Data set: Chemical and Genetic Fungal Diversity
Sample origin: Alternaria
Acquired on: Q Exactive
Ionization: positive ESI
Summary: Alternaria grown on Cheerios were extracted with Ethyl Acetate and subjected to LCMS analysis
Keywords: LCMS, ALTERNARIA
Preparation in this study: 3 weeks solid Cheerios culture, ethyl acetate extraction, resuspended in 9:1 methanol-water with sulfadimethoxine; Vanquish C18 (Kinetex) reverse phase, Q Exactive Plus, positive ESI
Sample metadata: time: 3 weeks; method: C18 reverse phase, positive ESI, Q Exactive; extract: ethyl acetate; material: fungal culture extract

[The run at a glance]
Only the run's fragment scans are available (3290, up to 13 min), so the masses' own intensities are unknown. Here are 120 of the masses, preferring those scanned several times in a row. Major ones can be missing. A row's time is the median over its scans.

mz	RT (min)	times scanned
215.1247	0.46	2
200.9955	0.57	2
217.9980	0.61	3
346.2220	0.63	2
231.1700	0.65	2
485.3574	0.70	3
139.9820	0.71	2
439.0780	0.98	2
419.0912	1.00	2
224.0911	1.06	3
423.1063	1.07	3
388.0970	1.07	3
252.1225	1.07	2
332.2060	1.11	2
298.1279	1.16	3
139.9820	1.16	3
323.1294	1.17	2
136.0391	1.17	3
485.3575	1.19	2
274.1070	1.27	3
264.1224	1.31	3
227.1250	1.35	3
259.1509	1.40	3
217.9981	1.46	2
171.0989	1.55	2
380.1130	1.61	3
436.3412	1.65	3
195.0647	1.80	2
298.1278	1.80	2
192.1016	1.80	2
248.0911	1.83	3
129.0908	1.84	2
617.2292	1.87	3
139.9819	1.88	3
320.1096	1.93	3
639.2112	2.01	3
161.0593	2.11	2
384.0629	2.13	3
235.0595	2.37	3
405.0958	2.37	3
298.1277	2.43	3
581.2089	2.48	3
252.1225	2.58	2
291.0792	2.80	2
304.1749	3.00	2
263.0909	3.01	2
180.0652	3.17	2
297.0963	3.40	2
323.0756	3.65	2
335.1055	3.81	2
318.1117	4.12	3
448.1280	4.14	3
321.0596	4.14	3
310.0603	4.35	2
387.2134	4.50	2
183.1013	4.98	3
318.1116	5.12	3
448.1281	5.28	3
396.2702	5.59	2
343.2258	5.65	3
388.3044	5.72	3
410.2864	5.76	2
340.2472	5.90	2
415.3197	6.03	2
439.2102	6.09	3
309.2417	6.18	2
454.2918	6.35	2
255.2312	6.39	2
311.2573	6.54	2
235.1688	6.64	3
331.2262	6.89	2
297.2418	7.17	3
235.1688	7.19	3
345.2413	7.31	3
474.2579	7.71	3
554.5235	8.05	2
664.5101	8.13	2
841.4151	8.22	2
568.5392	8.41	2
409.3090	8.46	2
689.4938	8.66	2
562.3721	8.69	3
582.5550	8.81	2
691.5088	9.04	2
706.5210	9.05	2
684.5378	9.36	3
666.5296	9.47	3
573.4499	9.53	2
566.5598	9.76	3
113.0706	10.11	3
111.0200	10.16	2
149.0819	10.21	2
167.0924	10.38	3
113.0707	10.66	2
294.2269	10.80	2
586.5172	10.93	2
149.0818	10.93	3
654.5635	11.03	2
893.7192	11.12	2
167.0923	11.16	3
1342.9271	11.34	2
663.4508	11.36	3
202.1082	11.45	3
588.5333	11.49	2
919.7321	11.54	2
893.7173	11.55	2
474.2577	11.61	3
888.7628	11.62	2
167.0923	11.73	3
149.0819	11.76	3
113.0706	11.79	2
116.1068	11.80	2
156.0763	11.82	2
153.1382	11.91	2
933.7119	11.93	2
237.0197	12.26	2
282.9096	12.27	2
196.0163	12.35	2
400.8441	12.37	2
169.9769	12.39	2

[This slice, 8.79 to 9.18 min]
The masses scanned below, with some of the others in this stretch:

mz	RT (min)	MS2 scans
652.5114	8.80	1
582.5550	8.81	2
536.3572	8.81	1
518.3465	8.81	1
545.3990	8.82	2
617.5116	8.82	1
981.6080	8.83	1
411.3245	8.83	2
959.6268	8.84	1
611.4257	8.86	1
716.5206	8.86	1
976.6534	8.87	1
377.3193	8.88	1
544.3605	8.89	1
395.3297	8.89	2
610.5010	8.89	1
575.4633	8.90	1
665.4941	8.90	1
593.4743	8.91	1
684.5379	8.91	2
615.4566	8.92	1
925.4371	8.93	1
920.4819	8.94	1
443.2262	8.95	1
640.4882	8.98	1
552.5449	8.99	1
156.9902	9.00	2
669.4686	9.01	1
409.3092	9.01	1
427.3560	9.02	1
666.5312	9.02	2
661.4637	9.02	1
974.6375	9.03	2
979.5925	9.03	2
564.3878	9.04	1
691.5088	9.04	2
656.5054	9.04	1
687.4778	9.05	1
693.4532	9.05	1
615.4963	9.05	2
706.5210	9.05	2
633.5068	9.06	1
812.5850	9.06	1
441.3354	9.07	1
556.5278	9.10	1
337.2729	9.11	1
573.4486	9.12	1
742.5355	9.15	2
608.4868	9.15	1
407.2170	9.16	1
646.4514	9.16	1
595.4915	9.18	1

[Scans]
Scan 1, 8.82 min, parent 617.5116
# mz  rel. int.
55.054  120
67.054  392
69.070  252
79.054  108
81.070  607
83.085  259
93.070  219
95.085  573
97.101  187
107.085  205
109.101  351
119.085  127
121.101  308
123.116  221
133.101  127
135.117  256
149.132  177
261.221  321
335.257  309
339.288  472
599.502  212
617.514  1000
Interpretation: Best ion formula, uncertain: C39H69O5+. Estimated probability 0.70.
Annotated peaks: 617.514 = C39H69O5+ precursor | 599.502 = C39H67O4+ (loss of H2O) | 339.288 = C21H39O3+ | 335.257 = C21H35O3+ | 261.221 = C18H29O+ | 149.132 = C11H17+ | 135.117 = C10H15+ | 133.101 = C10H13+ | 123.116 = C9H15+ | 119.085 = C9H11+ | 109.101 = C8H13+ | 107.085 = C8H11+ | 97.101 = C7H13+ | 95.085 = C7H11+ | 93.070 = C7H9+ | 83.085 = C6H11+ | 81.070 = C6H9+ | 79.054 = C6H7+ | 69.070 = C5H9+ | 67.054 = C5H7+ | 55.054 = C4H7+

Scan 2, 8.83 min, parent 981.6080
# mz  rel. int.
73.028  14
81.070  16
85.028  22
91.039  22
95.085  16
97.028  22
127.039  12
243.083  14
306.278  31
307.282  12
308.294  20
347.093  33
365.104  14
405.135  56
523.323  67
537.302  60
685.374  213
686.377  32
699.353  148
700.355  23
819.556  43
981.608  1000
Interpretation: Mass differences fit C6H10O5 to 819.556. Low-mass fragments fit 127.039 C6H7O3+, 97.028 C5H5O2+, 95.085 C7H11+, 91.039 C3H7O3+, 85.028 C4H5O2+, 81.070 C6H9+, 73.028 C3H5O2+. No confident formula. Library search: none.

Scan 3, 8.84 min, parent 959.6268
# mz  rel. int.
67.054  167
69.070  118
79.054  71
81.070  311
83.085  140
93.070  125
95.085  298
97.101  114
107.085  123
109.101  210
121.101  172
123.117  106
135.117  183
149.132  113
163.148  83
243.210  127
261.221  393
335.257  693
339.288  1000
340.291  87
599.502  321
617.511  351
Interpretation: Low-mass fragments fit 163.148 C12H19+, 149.132 C11H17+, 135.117 C10H15+, 123.117 C9H15+, 109.101 C8H13+, 107.085 C8H11+, 97.101 C7H13+, 95.085 C7H11+, 93.070 C7H9+, 83.085 C6H11+, 81.070 C6H9+, 79.054 C6H7+, 69.070 C5H9+, 67.054 C5H7+. No confident formula. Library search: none.

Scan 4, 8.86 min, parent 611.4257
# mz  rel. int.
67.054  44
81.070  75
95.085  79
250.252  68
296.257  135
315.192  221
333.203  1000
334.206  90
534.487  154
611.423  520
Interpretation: Low-mass fragments fit 95.085 C7H11+, 81.070 C6H9+. No confident formula. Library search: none.

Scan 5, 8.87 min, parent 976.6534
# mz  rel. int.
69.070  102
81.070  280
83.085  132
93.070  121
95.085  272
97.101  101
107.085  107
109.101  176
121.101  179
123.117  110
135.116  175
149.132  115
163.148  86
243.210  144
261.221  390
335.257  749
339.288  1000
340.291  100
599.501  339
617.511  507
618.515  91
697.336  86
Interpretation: Low-mass fragments fit 163.148 C12H19+, 149.132 C11H17+, 135.116 C10H15+, 123.117 C9H15+, 109.101 C8H13+, 107.085 C8H11+, 97.101 C7H13+, 95.085 C7H11+, 93.070 C7H9+, 83.085 C6H11+, 81.070 C6H9+, 69.070 C5H9+. No confident formula. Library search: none.

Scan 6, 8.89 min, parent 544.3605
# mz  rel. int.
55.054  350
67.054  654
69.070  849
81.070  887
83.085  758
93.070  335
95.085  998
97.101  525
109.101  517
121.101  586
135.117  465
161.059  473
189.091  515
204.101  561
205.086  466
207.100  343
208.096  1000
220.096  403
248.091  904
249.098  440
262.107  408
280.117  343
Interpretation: Low-mass fragments fit 135.117 C10H15+, 109.101 C8H13+, 97.101 C7H13+, 95.085 C7H11+, 93.070 C7H9+, 83.085 C6H11+, 81.070 C6H9+, 69.070 C5H9+, 67.054 C5H7+, 55.054 C4H7+. Tentative formulas, best first: C32H50NO6+ 0.31. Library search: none.

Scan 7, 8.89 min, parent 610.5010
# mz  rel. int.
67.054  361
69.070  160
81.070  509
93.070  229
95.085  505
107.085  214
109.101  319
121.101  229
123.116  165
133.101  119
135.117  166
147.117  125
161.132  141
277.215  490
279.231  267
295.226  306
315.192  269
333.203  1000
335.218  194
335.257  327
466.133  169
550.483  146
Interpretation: Best ion formula, uncertain: C36H68NO6+. Another ion of the same compound would help confirm this. Estimated probability 0.52.
Annotated peaks: 550.483 = C34H64NO4+ (loss of C2H4O2) | 335.257 = C21H35O3+ | 295.226 = C18H31O3+ | 279.231 = C18H31O2+ | 277.215 = C18H29O2+ | 161.132 = C12H17+ | 147.117 = C11H15+ | 135.117 = C10H15+ | 133.101 = C10H13+ | 123.116 = C9H15+ | 109.101 = C8H13+ | 107.085 = C8H11+ | 95.085 = C7H11+ | 93.070 = C7H9+ | 81.070 = C6H9+ | 69.070 = C5H9+ | 67.054 = C5H7+

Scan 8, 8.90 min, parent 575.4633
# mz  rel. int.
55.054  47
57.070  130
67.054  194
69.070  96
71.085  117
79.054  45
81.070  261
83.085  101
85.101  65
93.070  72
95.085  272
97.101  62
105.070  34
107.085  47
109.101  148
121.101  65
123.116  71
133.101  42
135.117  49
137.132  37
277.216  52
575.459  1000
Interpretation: Low-mass fragments fit 137.132 C10H17+, 135.117 C10H15+, 133.101 C10H13+, 123.116 C9H15+, 109.101 C8H13+, 107.085 C8H11+, 105.070 C8H9+, 97.101 C7H13+, 95.085 C7H11+, 93.070 C7H9+, 85.101 C6H13+, 83.085 C6H11+, 81.070 C6H9+, 79.054 C6H7+, 71.085 C5H11+, 69.070 C5H9+, 67.054 C5H7+, 57.070 C4H9+, 55.054 C4H7+. Tentative formulas, best first: C34H64NaO5+ 0.23. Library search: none.

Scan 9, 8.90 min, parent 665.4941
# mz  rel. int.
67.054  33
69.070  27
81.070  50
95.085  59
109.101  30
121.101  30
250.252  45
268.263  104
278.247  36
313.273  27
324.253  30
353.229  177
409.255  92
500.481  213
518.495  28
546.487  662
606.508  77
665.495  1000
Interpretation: Composition C37H70NaO8+; not identified further. This scan alone may not settle the call.

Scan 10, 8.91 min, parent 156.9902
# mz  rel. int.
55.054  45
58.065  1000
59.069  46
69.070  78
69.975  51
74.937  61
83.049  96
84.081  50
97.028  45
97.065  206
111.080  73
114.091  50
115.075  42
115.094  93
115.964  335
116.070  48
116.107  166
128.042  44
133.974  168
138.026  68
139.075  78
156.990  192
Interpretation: No confident formula. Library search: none.

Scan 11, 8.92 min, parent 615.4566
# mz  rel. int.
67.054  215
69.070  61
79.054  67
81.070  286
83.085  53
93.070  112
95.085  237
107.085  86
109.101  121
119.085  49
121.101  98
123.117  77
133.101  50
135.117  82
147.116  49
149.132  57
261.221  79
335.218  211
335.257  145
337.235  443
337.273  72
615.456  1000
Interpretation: C36H64NaO6+; most likely C36H64O6 as [M+Na]+. No structure assigned. This scan alone may not settle the call. Estimated probability 0.75.
Annotated peaks: 615.456 = C36H64NaO6+ precursor | 337.273 = C21H37O3+ | 337.235 = C18H34NaO4+ | 335.257 = C21H35O3+ | 335.218 = C18H32NaO4+ | 261.221 = C18H29O+ | 149.132 = C11H17+ | 147.116 = C11H15+ | 135.117 = C10H15+ | 133.101 = C10H13+ | 123.117 = C9H15+ | 119.085 = C9H11+ | 109.101 = C8H13+ | 107.085 = C8H11+ | 95.085 = C7H11+ | 93.070 = C7H9+ | 83.085 = C6H11+ | 81.070 = C6H9+ | 79.054 = C6H7+ | 69.070 = C5H9+ | 67.054 = C5H7+

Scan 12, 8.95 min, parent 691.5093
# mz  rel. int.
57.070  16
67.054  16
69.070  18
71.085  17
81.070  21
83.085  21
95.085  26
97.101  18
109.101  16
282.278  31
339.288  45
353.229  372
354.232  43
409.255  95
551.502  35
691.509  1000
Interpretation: Best ion formula, uncertain: C36H71N2O10+. Another ion of the same compound would help confirm this.

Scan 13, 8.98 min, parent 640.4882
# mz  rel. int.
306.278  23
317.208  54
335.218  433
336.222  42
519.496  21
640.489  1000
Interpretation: Best ion formula, uncertain: C38H67NNaO5+. Estimated probability 0.57.
Annotated peaks: 640.489 = C38H67NNaO5+ precursor | 335.218 = C18H32NaO4+ | 317.208 = C18H30NaO3+ | 306.278 = C20H36NO+

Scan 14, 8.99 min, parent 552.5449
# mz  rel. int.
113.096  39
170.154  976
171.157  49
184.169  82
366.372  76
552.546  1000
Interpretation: C34H70N3O2+; most likely C34H69N3O2 as [M+H]+. No structure assigned. Estimated probability 0.80. Likely class: Fatty Acyls.
Annotated peaks: 552.546 = C34H70N3O2+ precursor | 366.372 = C24H48NO+ | 184.169 = C11H22NO+ | 170.154 = C10H20NO+ | 113.096 = C7H13O+
Candidates for C34H69N3O2 [M+H]+, with the chance of each: 12% CCCCCCCCCCCCCCCCCCCC(=O)NCCCCNCCCNC(=O)CCCCCC (in silico) | 88% something else

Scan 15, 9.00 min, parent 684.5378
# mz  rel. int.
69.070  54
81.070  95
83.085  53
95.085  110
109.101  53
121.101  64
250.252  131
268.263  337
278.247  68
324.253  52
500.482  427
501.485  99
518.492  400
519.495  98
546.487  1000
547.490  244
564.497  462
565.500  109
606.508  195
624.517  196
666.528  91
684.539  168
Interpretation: Best ion formula, uncertain: C39H74NO8+. Estimated probability 0.77.
Annotated peaks: 684.539 = C39H74NO8+ precursor | 666.528 = C39H72NO7+ (loss of H2O) | 624.517 = C37H70NO6+ (loss of C2H4O2) | 606.508 = C37H68NO5+ (loss of C2H6O3) | 564.497 = C35H66NO4+ | 546.487 = C35H64NO3+ | 518.492 = C34H64NO2+ | 500.482 = C34H62NO+ | 324.253 = C19H34NO3+ | 278.247 = C18H32NO+ | 268.263 = C17H34NO+ | 250.252 = C17H32N+ | 109.101 = C8H13+ | 95.085 = C7H11+ | 83.085 = C6H11+ | 81.070 = C6H9+ | 69.070 = C5H9+

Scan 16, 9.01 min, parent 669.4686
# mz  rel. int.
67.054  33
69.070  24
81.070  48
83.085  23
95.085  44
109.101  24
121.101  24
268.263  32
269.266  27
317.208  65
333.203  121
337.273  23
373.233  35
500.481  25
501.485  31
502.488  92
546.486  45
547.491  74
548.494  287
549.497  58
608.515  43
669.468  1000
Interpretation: Best ion formula, uncertain: C39H66NaO7+. This scan alone may not settle the call.

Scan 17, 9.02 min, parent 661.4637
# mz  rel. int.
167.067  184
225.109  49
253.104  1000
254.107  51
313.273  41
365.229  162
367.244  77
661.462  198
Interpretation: Best ion formula, uncertain: C37H66NaO8+. Another ion of the same compound would help confirm this. Estimated probability 0.65.
Annotated peaks: 661.462 = C37H66NaO8+ precursor | 367.244 = C19H36NaO5+ | 365.229 = C19H34NaO5+ | 313.273 = C19H37O3+ | 253.104 = C11H18NaO5+ | 225.109 = C10H18NaO4+ | 167.067 = C7H12NaO3+

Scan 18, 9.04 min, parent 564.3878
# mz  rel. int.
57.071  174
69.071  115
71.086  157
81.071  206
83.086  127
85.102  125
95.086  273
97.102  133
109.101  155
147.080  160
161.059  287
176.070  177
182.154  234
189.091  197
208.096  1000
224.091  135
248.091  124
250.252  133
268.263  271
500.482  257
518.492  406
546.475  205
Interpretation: Best ion formula, uncertain: C32H54NO7+. Estimated probability 0.76.
Annotated peaks: 268.263 = C17H34NO+ | 250.252 = C17H32N+ | 248.091 = C13H14NO4+ | 224.091 = C11H14NO4+ | 208.096 = C11H14NO3+ | 189.091 = C12H13O2+ | 182.154 = C11H20NO+ | 176.070 = C10H10NO2+ | 161.059 = C10H9O2+ | 147.080 = C10H11O+ | 109.101 = C8H13+

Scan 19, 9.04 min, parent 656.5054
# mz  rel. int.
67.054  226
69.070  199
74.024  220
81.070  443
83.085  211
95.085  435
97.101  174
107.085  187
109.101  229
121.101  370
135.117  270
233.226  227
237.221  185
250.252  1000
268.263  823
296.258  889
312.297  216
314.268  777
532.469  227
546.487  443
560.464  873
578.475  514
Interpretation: Low-mass fragments fit 135.117 C10H15+, 109.101 C8H13+, 107.085 C8H11+, 97.101 C7H13+, 95.085 C7H11+, 83.085 C6H11+, 81.070 C6H9+, 74.024 C2H4NO2+, 69.070 C5H9+, 67.054 C5H7+. Tentative formulas, best first: C35H71NNaO8+ 0.11. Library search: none.

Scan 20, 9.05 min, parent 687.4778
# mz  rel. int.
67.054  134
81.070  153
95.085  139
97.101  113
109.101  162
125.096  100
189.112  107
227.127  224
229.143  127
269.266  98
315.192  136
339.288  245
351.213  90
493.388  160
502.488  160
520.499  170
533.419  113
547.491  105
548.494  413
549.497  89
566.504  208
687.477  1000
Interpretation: Low-mass fragments fit 125.096 C8H13O+, 109.101 C8H13+, 97.101 C7H13+, 95.085 C7H11+, 81.070 C6H9+, 67.054 C5H7+. No confident formula. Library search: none.

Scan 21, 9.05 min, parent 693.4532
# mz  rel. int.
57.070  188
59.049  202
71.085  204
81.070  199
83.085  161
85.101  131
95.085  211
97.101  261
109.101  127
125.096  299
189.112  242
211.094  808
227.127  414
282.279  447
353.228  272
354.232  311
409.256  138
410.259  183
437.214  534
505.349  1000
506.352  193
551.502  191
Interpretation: Best ion formula, uncertain: C37H66NaO10+.
Annotated peaks: 505.349 = C28H50NaO6+ | 437.214 = C21H34NaO8+ | 409.256 = C21H38NaO6+ | 353.228 = C18H34NaO5+ | 227.127 = C12H19O4+ | 211.094 = C9H16NaO4+ | 189.112 = C9H17O4+ | 125.096 = C8H13O+ | 109.101 = C8H13+ | 97.101 = C7H13+ | 95.085 = C7H11+ | 85.101 = C6H13+ | 83.085 = C6H11+ | 81.070 = C6H9+ | 71.085 = C5H11+ | 59.049 = C3H7O+ | 57.070 = C4H9+

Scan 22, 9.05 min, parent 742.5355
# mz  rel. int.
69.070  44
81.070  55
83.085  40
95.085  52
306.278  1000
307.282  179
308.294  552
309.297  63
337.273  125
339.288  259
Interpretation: [M+H]+ of C41H76NO8P; a weak lead is LNAPE 18:1/N-18:2, CCCCCC=CCC=CCCCCCCCC(=O)NCCOP(=O)(O)OCC(O)COC(=O)CCCCCCCC=CCCCCCCCC or something close to it. Estimated probability 0.56. Likely class: Glycerophospholipids.
Annotated peaks: 339.288 = C21H39O3+ | 337.273 = C21H37O3+ | 308.294 = C20H38NO+ | 306.278 = C20H36NO+ | 95.085 = C7H11+ | 83.085 = C6H11+ | 81.070 = C6H9+ | 69.070 = C5H9+

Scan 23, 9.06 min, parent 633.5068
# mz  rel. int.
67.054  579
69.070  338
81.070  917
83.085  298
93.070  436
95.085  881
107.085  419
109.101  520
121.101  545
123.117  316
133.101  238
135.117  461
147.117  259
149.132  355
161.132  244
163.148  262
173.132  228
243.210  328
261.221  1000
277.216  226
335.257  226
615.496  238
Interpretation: Best ion formula, uncertain: C39H69O6+.
Annotated peaks: 615.496 = C39H67O5+ (loss of H2O) | 335.257 = C21H35O3+ | 277.216 = C18H29O2+ | 261.221 = C18H29O+ | 243.210 = C18H27+ | 173.132 = C13H17+ | 163.148 = C12H19+ | 161.132 = C12H17+ | 149.132 = C11H17+ | 147.117 = C11H15+ | 135.117 = C10H15+ | 133.101 = C10H13+ | 123.117 = C9H15+ | 109.101 = C8H13+ | 107.085 = C8H11+ | 95.085 = C7H11+ | 93.070 = C7H9+ | 83.085 = C6H11+ | 81.070 = C6H9+ | 69.070 = C5H9+ | 67.054 = C5H7+

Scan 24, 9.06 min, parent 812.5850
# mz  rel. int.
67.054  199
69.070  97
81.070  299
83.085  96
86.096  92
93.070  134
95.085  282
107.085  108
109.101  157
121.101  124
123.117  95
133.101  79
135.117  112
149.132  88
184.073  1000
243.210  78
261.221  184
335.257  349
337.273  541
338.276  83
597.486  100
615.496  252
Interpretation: Low-mass fragments fit 149.132 C11H17+, 135.117 C10H15+, 133.101 C10H13+, 123.117 C9H15+, 109.101 C8H13+, 107.085 C8H11+, 95.085 C7H11+, 93.070 C7H9+, 86.096 C5H12N+, 83.085 C6H11+, 81.070 C6H9+, 69.070 C5H9+, 67.054 C5H7+. No confident formula. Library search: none.

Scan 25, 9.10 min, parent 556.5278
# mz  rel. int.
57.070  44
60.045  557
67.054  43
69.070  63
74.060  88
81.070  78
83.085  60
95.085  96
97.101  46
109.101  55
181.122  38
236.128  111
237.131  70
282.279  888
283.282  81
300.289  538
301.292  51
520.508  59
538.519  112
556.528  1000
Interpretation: Tentatively the lipid Cer 34:0;O3 (C34H69NO4, [M+H]+). Estimated probability 0.68.
Annotated peaks: 556.528 = C34H70NO4+ precursor | 538.519 = C34H68NO3+ (loss of H2O) | 520.508 = C34H66NO2+ (loss of 2 H2O) | 300.289 = C18H38NO2+ | 282.279 = C18H36NO+ | 181.122 = C11H17O2+ | 109.101 = C8H13+ | 97.101 = C7H13+ | 95.085 = C7H11+ | 83.085 = C6H11+ | 81.070 = C6H9+ | 74.060 = C3H8NO+ | 69.070 = C5H9+ | 67.054 = C5H7+ | 60.045 = C2H6NO+ | 57.070 = C4H9+

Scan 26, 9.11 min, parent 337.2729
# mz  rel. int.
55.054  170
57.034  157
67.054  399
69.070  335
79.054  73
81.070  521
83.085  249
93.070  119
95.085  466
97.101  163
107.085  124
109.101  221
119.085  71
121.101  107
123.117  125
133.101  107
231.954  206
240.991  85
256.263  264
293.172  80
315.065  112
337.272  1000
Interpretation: Tentatively the lipid MG 18:2 (C21H38O4, [M+H-H2O]+). Estimated probability 0.69.
Annotated peaks: 337.272 = C21H37O3+ precursor | 133.101 = C10H13+ | 123.117 = C9H15+ | 119.085 = C9H11+ | 109.101 = C8H13+ | 107.085 = C8H11+ | 97.101 = C7H13+ | 95.085 = C7H11+ | 93.070 = C7H9+ | 83.085 = C6H11+ | 81.070 = C6H9+ | 79.054 = C6H7+ | 69.070 = C5H9+ | 67.054 = C5H7+ | 57.034 = C3H5O+ | 55.054 = C4H7+

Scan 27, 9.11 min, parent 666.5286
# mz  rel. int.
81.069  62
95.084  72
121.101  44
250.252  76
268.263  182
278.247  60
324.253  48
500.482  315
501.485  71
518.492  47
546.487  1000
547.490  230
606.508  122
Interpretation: C39H72NO7+; most likely C39H71NO7 as [M+H]+. No structure assigned. Estimated probability 0.81.
Annotated peaks: 606.508 = C37H68NO5+ (loss of C2H4O2) | 546.487 = C35H64NO3+ | 518.492 = C34H64NO2+ | 500.482 = C34H62NO+ | 324.253 = C19H34NO3+ | 278.247 = C18H32NO+ | 268.263 = C17H34NO+ | 250.252 = C17H32N+

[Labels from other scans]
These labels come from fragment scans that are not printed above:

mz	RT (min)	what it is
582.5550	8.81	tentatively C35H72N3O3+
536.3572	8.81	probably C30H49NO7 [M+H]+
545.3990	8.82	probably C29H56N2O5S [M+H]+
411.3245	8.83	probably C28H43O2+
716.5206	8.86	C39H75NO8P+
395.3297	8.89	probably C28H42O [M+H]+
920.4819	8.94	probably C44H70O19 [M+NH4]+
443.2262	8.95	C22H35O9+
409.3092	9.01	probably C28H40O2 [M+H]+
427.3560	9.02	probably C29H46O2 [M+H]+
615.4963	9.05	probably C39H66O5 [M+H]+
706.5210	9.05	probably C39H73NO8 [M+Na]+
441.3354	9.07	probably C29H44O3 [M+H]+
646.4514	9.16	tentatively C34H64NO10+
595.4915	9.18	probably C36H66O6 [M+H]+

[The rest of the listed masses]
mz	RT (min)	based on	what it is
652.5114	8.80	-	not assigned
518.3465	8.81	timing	probably [M+H-H2O]+ of the molecule that gives 536.3572 (C30H49NO7)
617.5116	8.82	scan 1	tentatively C39H69O5+
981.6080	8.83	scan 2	not assigned
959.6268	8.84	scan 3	not assigned
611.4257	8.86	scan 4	not assigned
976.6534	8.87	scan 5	not assigned
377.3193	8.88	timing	probably [M+H-H2O]+ of the molecule that gives 395.3297 (C28H42O)
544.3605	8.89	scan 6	not assigned
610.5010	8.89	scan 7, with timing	probably [M+NH4]+ of the molecule that gives 615.4566 (C36H64O6)
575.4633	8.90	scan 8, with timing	probably [M+H-H2O]+ of the molecule that gives 615.4566 (C36H64O6)
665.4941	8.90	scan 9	probably C37H70NaO8+
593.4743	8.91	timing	probably [M+H]+ of the molecule that gives 615.4566 (C36H64O6)
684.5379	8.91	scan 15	tentatively C39H74NO8+
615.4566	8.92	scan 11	probably C36H64O6 [M+Na]+
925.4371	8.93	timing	probably [M+Na]+ of the molecule that gives 920.4819 (C44H70O19)
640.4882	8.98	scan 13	tentatively C38H67NNaO5+
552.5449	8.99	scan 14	probably C34H69N3O2 [M+H]+
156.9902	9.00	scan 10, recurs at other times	not assigned (perhaps background, or a peak's tail)
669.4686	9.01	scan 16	tentatively C39H66NaO7+
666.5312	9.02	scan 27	probably C39H71NO7 [M+H]+
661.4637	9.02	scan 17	tentatively C37H66NaO8+
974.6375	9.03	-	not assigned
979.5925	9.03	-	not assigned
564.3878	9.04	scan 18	tentatively C32H54NO7+
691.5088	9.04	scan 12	tentatively C36H71N2O10+
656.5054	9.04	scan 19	not assigned
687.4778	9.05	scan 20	not assigned
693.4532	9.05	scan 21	tentatively C37H66NaO10+
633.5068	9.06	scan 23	tentatively C39H69O6+
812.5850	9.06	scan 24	not assigned
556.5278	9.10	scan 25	tentatively Cer 34:0;O3, C34H69NO4 [M+H]+
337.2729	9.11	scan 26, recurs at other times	tentatively MG 18:2, C21H38O4 [M+H-H2O]+ (perhaps background, or a peak's tail)
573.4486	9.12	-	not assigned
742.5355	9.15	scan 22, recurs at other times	tentatively LNAPE 18:1/N-18:2 or an isomer, C41H76NO8P [M+H]+ (perhaps background, or a peak's tail)
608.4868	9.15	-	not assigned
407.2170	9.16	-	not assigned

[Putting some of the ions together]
- At 8.81 min, 2 masses probably come from one molecule, C30H49NO7: 536.3572 [M+H]+ and 518.3465 [M+H-H2O]+.
- At 8.89 min, 2 masses probably come from one molecule, C28H42O: 395.3297 [M+H]+ and 377.3193 [M+H-H2O]+.
- At 8.92 min, 4 masses probably come from one molecule, C36H64O6: 615.4566 [M+Na]+, 593.4743 [M+H]+, 610.5010 [M+NH4]+ and 575.4633 [M+H-H2O]+.
- At 8.94 min, 2 masses probably come from one molecule, C44H70O19: 920.4819 [M+NH4]+ and 925.4371 [M+Na]+.